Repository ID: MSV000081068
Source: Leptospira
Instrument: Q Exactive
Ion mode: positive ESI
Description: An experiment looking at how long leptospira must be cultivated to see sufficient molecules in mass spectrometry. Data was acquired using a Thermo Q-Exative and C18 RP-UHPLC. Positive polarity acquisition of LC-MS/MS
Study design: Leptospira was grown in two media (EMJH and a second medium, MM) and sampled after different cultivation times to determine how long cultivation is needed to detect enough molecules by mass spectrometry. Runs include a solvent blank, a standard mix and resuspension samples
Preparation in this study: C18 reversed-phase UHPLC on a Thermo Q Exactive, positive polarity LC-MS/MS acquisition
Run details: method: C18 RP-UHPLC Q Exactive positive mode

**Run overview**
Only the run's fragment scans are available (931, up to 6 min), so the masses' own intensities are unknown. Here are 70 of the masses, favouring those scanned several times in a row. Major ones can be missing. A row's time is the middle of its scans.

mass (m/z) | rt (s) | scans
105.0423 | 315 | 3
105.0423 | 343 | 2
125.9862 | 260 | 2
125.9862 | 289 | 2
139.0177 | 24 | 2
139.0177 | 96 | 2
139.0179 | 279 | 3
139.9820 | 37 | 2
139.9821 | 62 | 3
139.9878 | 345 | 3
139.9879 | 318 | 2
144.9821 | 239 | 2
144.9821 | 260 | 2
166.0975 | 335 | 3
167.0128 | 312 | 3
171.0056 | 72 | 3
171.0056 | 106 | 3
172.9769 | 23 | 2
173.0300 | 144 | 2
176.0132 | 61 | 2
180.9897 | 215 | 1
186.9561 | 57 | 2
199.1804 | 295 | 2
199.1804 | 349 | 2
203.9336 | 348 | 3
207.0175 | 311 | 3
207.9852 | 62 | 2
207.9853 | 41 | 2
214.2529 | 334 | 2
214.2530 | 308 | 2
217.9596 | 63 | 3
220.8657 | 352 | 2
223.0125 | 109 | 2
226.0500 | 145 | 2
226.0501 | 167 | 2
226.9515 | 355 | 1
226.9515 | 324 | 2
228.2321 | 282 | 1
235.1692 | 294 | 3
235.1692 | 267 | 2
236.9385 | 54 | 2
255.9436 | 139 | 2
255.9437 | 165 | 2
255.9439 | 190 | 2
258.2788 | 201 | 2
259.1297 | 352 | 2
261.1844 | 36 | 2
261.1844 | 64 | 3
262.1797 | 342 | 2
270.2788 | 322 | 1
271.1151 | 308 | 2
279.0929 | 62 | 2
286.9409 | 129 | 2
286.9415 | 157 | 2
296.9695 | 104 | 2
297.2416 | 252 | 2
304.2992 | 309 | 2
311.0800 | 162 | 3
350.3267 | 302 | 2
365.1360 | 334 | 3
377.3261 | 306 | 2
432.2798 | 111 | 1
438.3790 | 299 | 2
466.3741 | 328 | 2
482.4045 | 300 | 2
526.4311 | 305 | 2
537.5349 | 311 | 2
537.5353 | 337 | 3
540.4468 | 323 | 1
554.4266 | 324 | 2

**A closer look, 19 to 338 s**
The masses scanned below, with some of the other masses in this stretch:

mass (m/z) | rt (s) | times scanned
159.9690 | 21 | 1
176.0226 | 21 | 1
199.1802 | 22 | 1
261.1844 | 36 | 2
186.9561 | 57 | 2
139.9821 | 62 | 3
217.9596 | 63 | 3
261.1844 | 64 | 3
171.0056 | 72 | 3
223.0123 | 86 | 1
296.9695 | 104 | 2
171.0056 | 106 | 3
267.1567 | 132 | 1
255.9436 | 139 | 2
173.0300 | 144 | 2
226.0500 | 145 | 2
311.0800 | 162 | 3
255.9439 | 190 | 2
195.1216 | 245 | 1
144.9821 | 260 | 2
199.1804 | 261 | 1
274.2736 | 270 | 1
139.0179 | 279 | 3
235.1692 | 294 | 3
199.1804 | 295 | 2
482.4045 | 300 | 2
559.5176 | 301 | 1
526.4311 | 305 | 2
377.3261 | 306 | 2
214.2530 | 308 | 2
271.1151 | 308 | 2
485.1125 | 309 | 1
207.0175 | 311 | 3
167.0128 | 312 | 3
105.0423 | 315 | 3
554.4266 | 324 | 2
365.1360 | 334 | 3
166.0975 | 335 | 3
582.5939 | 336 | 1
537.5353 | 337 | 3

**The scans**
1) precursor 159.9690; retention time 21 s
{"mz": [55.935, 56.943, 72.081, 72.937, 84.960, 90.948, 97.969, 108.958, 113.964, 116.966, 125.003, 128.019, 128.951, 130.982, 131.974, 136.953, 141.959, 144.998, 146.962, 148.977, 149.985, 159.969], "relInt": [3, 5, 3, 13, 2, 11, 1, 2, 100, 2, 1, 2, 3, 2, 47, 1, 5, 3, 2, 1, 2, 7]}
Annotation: Likely inorganic or metal-containing ion. Estimated probability 0.80.

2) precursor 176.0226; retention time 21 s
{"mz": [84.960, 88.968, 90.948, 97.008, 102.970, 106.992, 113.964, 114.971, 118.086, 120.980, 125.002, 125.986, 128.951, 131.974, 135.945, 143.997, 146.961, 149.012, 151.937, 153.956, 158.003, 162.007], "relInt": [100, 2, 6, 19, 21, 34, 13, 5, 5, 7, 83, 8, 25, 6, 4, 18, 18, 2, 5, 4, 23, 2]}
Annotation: Likely inorganic or metal-containing ion. Estimated probability 0.80.

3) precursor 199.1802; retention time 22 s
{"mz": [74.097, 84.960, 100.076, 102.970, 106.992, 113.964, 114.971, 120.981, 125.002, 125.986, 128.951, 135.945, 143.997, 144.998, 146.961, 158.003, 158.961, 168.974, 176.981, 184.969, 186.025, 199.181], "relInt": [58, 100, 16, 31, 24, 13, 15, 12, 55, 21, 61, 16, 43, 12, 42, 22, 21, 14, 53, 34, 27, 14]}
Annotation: Tentative composition C11H23N2O+. This scan alone may not settle the call. Much of the strong signal is not assigned to this ion.

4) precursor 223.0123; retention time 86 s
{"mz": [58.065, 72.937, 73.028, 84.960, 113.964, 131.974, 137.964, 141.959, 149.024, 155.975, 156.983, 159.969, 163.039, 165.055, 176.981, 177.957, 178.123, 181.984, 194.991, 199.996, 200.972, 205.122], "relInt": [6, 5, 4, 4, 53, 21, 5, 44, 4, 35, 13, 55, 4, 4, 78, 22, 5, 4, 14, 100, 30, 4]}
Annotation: Likely inorganic or metal-containing ion. Estimated probability 0.80.

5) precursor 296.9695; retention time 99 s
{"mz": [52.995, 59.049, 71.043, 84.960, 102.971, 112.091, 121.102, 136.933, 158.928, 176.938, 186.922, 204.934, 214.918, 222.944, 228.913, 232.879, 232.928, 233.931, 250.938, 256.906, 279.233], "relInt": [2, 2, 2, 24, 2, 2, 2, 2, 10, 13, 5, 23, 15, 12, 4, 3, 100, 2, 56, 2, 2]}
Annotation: Likely inorganic or metal-containing ion. Estimated probability 0.80.

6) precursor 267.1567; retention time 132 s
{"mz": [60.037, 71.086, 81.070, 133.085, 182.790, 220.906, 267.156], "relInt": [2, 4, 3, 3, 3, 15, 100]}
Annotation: Tentative composition C13H24NaO4+.

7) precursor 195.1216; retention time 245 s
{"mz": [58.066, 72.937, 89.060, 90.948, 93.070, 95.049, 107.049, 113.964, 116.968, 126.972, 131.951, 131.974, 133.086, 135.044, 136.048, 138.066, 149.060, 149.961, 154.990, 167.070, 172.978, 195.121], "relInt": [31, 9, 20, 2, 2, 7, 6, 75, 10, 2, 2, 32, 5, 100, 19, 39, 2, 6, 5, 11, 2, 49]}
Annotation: Tentative composition C11H16NO2+. The selected precursor is its M+1 isotope peak.

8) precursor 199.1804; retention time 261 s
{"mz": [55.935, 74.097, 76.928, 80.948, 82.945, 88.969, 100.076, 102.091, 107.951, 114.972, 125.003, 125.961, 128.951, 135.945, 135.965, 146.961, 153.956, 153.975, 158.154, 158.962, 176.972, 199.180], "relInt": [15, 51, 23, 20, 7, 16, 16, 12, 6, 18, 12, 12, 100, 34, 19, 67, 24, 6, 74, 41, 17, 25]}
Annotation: Tentative composition C11H23N2O+. Much of the strong signal is not assigned to this ion.

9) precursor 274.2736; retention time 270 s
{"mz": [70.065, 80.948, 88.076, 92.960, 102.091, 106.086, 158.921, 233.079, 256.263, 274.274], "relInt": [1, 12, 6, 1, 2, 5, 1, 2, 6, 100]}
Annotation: The ion is C16H36NO2+. Estimated probability 0.99. Class: Fatty Acyls.
Peak assignments: 256.263 = C16H34NO+ (loss of H2O); 274.274 = C16H36NO2+ precursor

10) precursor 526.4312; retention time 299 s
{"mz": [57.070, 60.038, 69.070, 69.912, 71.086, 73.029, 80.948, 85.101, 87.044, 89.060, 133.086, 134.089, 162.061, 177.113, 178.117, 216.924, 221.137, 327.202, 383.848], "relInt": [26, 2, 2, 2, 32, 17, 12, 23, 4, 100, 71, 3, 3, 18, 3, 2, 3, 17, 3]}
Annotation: [M+NH4]+ of C27H56O8; probably CCCCCCCCCCCCCOCCOCCOCCOCCOCCOCCOCCO or a near isomer. Estimated probability 0.70. Class: Organooxygen compounds.
Peak assignments: 57.070 = C4H9+; 71.086 = C5H11+; 73.029 = C3H5O2+; 85.101 = C6H13+; 87.044 = C4H7O2+; 327.202 = C14H31O8+

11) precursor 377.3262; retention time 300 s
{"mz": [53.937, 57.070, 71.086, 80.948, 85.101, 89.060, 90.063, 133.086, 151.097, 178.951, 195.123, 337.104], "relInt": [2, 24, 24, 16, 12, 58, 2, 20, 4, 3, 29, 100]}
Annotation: The ion is C21H45O5+. Estimated probability 0.99. Class: Organooxygen compounds.
Peak assignments: 57.070 = C4H9+; 71.086 = C5H11+; 85.101 = C6H13+; 195.123 = C8H19O5+

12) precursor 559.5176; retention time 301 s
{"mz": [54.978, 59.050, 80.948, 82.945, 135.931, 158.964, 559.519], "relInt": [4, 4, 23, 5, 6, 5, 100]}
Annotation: The ion is C34H68N2NaO2+. Another ion of the same compound would help confirm this.

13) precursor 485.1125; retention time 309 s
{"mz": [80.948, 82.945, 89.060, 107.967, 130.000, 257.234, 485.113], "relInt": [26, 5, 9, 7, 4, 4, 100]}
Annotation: The ion is C23H21F3N2NaO3S+. Another ion of the same compound would help confirm this.

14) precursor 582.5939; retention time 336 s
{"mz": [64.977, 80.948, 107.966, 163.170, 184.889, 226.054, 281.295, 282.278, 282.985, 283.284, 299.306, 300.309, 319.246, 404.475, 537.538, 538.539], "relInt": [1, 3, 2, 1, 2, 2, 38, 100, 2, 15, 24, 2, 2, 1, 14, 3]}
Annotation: [M+NH4]+ of C36H72N2O2; probably N-[2-(hexadecanoylamino)ethyl]octadecanamide, CCCCCCCCCCCCCCCCCC(=O)NCCNC(=O)CCCCCCCCCCCCCCC or a near isomer. Estimated probability 0.71.
Peak assignments: 281.295 = C18H37N2+; 282.278 = C18H36NO+; 299.306 = C18H39N2O+; 537.538 = C34H69N2O2+ (loss of C2H7N)

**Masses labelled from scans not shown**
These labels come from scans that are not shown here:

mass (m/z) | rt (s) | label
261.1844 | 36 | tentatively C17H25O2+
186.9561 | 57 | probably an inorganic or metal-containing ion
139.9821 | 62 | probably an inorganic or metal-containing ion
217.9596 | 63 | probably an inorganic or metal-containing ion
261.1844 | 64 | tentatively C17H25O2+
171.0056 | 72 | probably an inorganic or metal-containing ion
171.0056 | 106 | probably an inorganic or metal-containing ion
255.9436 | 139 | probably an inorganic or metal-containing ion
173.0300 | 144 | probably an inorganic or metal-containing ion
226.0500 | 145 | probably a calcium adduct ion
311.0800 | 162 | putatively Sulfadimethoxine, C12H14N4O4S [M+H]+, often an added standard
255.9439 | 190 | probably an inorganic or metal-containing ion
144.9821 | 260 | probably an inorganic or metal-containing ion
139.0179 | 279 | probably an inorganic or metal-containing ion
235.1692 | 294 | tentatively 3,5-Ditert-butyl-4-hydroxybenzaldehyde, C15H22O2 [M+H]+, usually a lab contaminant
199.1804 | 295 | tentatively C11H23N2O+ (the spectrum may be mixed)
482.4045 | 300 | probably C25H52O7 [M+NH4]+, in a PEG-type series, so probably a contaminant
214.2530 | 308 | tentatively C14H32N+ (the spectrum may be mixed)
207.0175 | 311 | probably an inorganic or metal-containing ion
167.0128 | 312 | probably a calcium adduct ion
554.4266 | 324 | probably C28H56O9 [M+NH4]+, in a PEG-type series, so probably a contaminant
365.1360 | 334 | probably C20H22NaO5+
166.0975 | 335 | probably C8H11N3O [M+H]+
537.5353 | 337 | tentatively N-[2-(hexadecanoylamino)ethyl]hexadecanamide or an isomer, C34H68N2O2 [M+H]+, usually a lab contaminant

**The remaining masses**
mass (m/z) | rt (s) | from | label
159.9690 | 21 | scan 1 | probably an inorganic or metal-containing ion
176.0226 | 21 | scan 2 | probably an inorganic or metal-containing ion
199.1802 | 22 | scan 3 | tentatively C11H23N2O+ (the spectrum may be mixed)
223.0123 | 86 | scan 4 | probably an inorganic or metal-containing ion
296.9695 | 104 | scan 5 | probably an inorganic or metal-containing ion
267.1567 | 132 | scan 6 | tentatively C13H24NaO4+
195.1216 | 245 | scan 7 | perhaps an isotope peak of C11H16NO2+
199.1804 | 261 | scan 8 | tentatively C11H23N2O+ (the spectrum may be mixed)
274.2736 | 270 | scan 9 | C16H36NO2+
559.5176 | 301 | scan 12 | probably C34H68N2NaO2+
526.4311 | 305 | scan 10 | likely CCCCCCCCCCCCCOCCOCCOCCOCCOCCOCCOCCO or an isomer, C27H56O8 [M+NH4]+, usually a lab contaminant
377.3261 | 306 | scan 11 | C21H45O5+
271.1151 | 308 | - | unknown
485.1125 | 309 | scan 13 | probably C23H21F3N2NaO3S+
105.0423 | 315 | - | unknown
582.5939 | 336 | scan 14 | likely N-[2-(hexadecanoylamino)ethyl]octadecanamide or an isomer, C36H72N2O2 [M+NH4]+, usually a lab contaminant